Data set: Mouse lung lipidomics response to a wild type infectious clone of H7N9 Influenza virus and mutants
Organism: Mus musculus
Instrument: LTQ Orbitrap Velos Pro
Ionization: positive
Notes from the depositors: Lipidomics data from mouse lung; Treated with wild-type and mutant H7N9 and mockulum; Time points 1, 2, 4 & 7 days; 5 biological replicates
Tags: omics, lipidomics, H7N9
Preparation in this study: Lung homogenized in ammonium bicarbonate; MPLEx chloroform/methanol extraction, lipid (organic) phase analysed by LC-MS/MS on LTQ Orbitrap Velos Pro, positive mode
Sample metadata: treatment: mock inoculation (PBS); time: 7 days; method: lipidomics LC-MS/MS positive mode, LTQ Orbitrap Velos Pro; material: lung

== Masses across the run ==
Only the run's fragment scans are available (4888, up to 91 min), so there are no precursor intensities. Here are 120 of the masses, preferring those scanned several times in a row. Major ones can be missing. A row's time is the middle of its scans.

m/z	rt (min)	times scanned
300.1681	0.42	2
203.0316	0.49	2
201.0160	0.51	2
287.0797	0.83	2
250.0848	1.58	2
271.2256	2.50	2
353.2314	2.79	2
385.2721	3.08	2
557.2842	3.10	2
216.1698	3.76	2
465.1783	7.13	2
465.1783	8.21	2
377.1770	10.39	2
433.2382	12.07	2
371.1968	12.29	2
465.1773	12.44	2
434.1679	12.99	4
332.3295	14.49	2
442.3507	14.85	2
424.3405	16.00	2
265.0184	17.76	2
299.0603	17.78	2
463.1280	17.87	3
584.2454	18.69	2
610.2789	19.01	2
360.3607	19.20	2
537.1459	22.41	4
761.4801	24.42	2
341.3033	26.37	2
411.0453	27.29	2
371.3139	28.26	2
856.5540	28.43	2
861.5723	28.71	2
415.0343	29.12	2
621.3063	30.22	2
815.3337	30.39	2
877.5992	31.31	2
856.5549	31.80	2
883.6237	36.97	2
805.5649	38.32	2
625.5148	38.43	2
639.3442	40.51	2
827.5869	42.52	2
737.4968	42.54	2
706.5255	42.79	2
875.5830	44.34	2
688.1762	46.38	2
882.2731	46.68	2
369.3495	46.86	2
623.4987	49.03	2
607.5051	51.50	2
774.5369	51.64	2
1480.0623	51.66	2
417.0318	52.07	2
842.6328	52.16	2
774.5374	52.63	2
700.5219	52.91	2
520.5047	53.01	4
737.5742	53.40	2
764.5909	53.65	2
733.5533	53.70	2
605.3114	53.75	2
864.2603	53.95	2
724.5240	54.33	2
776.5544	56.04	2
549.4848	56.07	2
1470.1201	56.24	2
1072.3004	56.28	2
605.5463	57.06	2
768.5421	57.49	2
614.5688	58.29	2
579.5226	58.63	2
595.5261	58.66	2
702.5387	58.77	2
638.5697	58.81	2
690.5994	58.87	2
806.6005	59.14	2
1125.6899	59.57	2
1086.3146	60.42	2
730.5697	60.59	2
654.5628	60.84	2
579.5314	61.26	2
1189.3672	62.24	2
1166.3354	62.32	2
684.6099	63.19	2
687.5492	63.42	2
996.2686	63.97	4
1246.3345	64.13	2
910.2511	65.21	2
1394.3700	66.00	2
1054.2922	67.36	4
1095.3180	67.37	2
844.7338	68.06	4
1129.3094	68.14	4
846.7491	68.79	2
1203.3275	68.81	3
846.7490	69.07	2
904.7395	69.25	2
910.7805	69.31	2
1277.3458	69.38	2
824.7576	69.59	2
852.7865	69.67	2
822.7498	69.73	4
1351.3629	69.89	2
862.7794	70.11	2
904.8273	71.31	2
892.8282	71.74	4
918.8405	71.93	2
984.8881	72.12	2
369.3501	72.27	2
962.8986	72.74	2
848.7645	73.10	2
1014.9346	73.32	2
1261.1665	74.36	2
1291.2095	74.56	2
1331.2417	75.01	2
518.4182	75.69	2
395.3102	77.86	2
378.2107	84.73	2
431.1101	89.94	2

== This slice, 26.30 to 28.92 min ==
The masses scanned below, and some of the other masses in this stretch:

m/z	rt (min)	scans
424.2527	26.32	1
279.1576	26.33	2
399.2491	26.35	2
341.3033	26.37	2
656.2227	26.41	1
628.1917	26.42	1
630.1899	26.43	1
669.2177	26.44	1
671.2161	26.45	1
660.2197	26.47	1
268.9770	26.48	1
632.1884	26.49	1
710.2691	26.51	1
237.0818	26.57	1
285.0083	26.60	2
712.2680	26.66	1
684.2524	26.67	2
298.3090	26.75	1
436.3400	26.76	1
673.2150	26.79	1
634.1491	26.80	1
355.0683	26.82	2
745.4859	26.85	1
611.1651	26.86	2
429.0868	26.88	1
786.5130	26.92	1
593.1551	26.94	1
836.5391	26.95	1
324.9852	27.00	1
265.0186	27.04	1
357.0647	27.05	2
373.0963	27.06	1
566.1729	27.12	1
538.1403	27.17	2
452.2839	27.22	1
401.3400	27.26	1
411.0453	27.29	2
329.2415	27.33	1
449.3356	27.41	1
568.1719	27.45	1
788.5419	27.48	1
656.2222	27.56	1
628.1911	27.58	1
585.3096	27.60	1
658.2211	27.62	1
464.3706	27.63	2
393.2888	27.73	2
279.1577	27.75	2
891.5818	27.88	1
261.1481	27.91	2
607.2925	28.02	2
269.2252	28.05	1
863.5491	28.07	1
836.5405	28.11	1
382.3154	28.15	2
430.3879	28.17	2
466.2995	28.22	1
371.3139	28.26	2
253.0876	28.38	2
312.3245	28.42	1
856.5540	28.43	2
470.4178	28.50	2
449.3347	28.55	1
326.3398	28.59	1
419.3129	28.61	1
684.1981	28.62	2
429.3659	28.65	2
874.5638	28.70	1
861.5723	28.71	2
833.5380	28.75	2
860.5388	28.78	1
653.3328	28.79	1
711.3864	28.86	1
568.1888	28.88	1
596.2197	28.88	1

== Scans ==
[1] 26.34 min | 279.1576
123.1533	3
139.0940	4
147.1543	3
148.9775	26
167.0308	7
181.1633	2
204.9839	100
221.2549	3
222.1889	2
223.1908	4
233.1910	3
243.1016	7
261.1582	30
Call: Composition C16H23O4+; not identified further. A better scan would help confirm this. Some main peaks are unassigned, so the spectrum may be mixed.

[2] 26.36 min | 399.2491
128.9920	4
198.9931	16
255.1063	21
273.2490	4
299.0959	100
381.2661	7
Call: Composition C18H40O7P+; not identified further. A better scan would help confirm this. Some main peaks are unassigned, so the spectrum may be mixed.

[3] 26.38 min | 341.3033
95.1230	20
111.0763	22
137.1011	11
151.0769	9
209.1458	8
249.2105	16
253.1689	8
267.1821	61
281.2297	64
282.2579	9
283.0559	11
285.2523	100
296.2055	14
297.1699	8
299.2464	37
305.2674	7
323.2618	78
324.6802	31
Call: Composition C21H41O3+; not identified further. A better scan would help confirm this. Some main peaks are unassigned, so the spectrum may be mixed.

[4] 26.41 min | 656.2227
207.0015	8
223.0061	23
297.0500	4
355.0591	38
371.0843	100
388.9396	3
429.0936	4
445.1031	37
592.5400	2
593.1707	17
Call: Reads as siloxane background ion. A better scan would help confirm this.

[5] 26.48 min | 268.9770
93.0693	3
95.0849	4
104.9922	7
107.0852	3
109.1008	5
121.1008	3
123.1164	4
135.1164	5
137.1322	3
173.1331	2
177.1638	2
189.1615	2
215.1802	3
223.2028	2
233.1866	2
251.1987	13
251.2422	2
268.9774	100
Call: No annotation.

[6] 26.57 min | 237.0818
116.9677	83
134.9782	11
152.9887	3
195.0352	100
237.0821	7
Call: Reads as inorganic or metal-containing ion.

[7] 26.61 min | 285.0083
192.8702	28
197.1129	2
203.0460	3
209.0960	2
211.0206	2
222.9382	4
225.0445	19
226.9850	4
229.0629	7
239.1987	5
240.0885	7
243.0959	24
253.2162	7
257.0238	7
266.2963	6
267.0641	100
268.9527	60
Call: Reads as inorganic or metal-containing ion. A better scan would help confirm this.

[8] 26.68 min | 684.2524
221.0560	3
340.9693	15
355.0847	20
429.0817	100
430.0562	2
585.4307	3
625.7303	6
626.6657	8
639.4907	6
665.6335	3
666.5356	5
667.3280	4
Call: Reads as siloxane background ion. A better scan would help confirm this.

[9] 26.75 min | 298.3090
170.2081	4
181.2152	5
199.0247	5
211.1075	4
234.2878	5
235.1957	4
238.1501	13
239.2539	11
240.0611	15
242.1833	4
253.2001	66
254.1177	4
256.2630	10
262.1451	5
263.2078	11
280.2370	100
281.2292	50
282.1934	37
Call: Best ion formula, uncertain: C19H40NO+. Some main peaks are unassigned, so the spectrum may be mixed.

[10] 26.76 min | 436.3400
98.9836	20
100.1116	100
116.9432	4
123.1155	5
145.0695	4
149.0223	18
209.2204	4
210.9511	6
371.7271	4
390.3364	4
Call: Candidate ion formulas, none certain: C26H46NO4+ 0.91. The first would be C26H45NO4 as [M+H]+. Under C26H46NO4+: fragments: 390.3364 C25H44NO2+, 149.0223 C8H5O3+, 123.1155 C9H15+, 100.1116 C6H14N+.

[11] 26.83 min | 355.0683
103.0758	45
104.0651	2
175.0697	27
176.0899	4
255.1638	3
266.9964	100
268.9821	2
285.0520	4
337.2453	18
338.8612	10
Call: Reads as siloxane background ion. A better scan would help confirm this.

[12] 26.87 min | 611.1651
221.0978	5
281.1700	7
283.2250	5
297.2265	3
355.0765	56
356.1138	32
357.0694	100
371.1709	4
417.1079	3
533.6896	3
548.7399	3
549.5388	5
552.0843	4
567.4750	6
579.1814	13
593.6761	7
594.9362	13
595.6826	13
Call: Reads as siloxane background ion. A better scan would help confirm this.

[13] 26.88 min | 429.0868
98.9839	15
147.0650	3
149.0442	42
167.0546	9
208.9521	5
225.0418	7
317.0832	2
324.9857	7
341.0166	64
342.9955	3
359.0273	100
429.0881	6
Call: Reads as siloxane background ion.

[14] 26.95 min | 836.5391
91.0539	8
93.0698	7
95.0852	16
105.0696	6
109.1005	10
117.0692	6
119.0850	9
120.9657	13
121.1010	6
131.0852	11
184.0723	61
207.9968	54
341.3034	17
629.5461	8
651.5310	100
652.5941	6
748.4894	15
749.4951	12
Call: phosphatidylserine; PS 40:6; C46H78NO10P; [M+H]+. Only the total of carbons and double bonds is known.
Peaks: 748.4894 = C42H71NO8P+ (C4H8O2 lost); 629.5461 = C41H73O4+; 341.3034 = C21H41O3+; 131.0852 = C10H11+; 121.1010 = C9H13+; 119.0850 = C9H11+; 117.0692 = C9H9+; 109.1005 = C8H13+; 105.0696 = C8H9+; 95.0852 = C7H11+; 93.0698 = C7H9+; 91.0539 = C7H7+

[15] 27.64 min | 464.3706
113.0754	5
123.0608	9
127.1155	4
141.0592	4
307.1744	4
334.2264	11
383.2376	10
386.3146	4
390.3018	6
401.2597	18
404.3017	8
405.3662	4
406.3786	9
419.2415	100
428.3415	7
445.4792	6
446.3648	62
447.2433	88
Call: Best ion formula, uncertain: C28H50NO4+. A better scan would help confirm this. Some main peaks are unassigned, so the spectrum may be mixed.

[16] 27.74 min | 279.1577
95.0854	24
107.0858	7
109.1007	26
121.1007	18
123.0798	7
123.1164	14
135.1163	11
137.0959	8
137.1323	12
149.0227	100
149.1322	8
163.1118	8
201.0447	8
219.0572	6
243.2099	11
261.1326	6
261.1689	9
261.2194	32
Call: Ion C16H23O4+, likely [M+H]+ of C16H22O4; structure open.
Peaks: 163.1118 = C11H15O+; 149.1322 = C11H17+; 149.0227 = C8H5O3+; 137.1323 = C10H17+; 137.0959 = C9H13O+; 135.1163 = C10H15+; 123.1164 = C9H15+; 123.0798 = C8H11O+; 121.1007 = C9H13+; 109.1007 = C8H13+; 107.0858 = C8H11+; 95.0854 = C7H11+

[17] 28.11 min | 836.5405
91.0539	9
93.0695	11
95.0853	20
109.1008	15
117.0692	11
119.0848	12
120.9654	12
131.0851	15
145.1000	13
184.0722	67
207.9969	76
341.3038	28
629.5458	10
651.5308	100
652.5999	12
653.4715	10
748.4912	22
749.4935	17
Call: phosphatidylserine; PS 40:6; C46H78NO10P; [M+H]+. Sum composition; the individual chains are not resolved.
Peaks: 748.4912 = C42H71NO8P+ (C4H8O2 lost); 653.4715 = C34H70O9P+; 652.5999 = C44H78NO2+; 629.5458 = C41H73O4+; 341.3038 = C21H41O3+; 145.1000 = C11H13+; 131.0851 = C10H11+; 119.0848 = C9H11+; 117.0692 = C9H9+; 109.1008 = C8H13+; 95.0853 = C7H11+; 93.0695 = C7H9+; 91.0539 = C7H7+

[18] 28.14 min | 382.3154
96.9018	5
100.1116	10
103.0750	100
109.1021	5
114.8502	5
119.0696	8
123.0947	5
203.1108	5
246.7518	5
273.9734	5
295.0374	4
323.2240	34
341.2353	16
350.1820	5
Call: Low-mass fragments fit 119.0696 C5H11O3+, 103.0750 C5H11O2+, 100.1116 C6H14N+.

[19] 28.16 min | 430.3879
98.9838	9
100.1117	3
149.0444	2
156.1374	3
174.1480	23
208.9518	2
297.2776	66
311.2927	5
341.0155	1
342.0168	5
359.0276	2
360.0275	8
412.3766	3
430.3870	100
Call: Ion C25H52NO4+, likely [M+H]+ of C25H51NO4; structure open.
Possible structures for C25H51NO4 [M+H]+ (probability): 0.17 CCCCCCCCCCCCCCCC(=O)OC(C)CN(CC(C)O)CC(C)O (in silico); 0.83 something else
Peaks: 430.3870 = precursor; 412.3766 = C25H50NO3+ (H2O lost); 311.2927 = C20H39O2+; 297.2776 = C19H37O2+; 174.1480 = C9H20NO2+; 156.1374 = C9H18NO+

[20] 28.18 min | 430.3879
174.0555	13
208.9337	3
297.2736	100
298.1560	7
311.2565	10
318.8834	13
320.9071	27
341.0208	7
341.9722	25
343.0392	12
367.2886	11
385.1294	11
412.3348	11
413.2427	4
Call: Composition C25H52NO4+; not identified further. A better scan would help confirm this. Some main peaks are unassigned, so the spectrum may be mixed.

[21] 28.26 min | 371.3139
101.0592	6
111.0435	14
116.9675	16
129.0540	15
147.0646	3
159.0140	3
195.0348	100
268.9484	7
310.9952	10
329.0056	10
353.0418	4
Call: Composition C22H43O4+; not identified further. Some main peaks are unassigned, so the spectrum may be mixed.

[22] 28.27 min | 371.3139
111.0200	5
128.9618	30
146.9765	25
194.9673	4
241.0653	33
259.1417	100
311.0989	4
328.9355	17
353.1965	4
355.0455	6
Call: Composition C22H43O4+; not identified further. A better scan would help confirm this. Some main peaks are unassigned, so the spectrum may be mixed.

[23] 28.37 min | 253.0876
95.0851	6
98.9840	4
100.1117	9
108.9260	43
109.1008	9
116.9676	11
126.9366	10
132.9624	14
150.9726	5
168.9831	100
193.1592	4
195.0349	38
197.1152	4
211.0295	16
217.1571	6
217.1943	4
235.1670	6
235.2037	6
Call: Low-mass fragments fit 109.1008 C8H13+, 95.0851 C7H11+.

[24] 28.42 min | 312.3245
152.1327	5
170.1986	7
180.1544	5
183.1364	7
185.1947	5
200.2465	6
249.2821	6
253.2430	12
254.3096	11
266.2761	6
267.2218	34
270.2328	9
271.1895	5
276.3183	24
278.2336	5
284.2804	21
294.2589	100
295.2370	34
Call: Best ion formula, uncertain: C20H42NO+. Some main peaks are unassigned, so the spectrum may be mixed.

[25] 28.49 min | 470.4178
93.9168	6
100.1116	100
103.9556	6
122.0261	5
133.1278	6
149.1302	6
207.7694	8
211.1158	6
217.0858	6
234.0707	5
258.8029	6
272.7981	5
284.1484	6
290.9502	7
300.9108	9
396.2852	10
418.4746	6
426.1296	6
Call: Composition C28H56NO4+; not identified further.
Peaks: 100.1116 = C6H14N+

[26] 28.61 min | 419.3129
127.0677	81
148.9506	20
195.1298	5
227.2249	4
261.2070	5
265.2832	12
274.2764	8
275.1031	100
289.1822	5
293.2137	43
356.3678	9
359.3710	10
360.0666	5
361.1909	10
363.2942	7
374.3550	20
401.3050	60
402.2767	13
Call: Best ion formula, uncertain: C26H43O4+. Some main peaks are unassigned, so the spectrum may be mixed.

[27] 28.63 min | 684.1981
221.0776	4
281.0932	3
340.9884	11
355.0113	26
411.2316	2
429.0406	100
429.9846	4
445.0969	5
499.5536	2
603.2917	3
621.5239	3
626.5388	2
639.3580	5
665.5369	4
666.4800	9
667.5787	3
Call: Reads as siloxane background ion. A better scan would help confirm this.

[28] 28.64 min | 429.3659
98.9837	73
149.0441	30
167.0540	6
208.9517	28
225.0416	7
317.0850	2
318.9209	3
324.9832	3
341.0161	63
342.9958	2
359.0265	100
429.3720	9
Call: Reads as siloxane background ion.

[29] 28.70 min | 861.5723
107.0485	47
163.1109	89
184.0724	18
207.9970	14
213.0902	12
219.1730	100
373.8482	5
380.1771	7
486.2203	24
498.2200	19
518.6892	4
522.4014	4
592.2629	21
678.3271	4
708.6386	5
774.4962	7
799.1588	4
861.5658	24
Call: Low-mass fragments fit 163.1109 C11H15O+, 107.0485 C7H7O+.

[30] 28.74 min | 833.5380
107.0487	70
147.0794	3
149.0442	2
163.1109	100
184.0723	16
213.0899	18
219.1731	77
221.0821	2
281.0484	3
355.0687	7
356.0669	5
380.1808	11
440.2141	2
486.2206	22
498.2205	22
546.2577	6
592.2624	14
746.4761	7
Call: Low-mass fragments fit 163.1109 C11H15O+, 107.0487 C7H7O+.

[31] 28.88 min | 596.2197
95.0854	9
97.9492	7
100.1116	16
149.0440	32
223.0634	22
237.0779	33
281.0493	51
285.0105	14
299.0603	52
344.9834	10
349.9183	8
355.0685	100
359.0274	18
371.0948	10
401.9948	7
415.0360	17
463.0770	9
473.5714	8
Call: Low-mass fragments fit 149.0440 C5H9O5+, 100.1116 C6H14N+, 95.0854 C7H11+.

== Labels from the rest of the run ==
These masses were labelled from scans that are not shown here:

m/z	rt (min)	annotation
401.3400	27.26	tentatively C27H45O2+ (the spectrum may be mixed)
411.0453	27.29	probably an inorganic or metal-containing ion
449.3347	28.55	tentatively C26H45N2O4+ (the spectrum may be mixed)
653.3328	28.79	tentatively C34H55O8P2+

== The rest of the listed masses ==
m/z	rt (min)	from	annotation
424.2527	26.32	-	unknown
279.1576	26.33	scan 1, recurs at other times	probably C16H23O4+ (the spectrum may be mixed) (perhaps background, or a peak's tail)
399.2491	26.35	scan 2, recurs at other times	probably C18H40O7P+ (the spectrum may be mixed) (perhaps background, or a peak's tail)
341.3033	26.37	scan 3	probably C21H41O3+ (the spectrum may be mixed)
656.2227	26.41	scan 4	probably a siloxane background ion
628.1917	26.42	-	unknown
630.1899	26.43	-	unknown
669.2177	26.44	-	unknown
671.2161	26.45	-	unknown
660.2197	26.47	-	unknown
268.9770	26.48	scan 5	unknown
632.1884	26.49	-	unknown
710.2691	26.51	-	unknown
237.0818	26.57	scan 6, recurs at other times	probably an inorganic or metal-containing ion (perhaps background, or a peak's tail)
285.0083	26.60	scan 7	probably an inorganic or metal-containing ion
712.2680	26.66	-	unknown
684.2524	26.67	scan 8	probably a siloxane background ion
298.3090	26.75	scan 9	tentatively C19H40NO+ (the spectrum may be mixed)
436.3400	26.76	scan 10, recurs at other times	unknown (perhaps background, or a peak's tail)
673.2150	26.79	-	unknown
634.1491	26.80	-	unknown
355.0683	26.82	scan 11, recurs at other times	probably a siloxane background ion (perhaps background, or a peak's tail)
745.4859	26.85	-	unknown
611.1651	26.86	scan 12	probably a siloxane background ion
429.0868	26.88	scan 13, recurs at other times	probably a siloxane background ion (perhaps background, or a peak's tail)
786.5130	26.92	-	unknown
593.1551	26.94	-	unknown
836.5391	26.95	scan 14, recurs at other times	PS 40:6, C46H78NO10P [M+H]+ (perhaps background, or a peak's tail)
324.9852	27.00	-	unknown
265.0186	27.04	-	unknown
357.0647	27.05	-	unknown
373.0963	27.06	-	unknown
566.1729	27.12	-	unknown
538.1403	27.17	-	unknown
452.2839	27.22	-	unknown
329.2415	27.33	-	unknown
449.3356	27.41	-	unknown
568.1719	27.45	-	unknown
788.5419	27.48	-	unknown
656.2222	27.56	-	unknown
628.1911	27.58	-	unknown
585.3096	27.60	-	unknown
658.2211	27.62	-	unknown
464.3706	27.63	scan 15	tentatively C28H50NO4+ (the spectrum may be mixed)
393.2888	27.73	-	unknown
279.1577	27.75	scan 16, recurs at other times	probably C16H22O4 [M+H]+ (perhaps background, or a peak's tail)
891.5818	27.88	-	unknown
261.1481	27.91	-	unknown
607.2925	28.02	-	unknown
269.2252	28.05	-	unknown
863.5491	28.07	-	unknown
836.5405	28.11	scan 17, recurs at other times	PS 40:6, C46H78NO10P [M+H]+ (perhaps background, or a peak's tail)
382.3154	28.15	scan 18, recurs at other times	unknown (perhaps background, or a peak's tail)
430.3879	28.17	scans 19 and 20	probably C25H51NO4 [M+H]+
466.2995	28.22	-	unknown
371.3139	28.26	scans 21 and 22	probably C22H43O4+ (the spectrum may be mixed)
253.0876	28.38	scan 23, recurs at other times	unknown (perhaps background, or a peak's tail)
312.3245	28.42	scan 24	tentatively C20H42NO+ (the spectrum may be mixed)
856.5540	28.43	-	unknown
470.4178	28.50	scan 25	C28H56NO4+
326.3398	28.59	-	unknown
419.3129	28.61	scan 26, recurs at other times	tentatively C26H43O4+ (the spectrum may be mixed) (perhaps background, or a peak's tail)
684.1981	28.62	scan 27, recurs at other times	probably a siloxane background ion (perhaps background, or a peak's tail)
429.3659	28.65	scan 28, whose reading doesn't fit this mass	unknown
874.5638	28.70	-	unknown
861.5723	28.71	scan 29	unknown
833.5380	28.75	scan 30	unknown
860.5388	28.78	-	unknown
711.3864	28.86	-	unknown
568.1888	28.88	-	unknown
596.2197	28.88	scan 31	unknown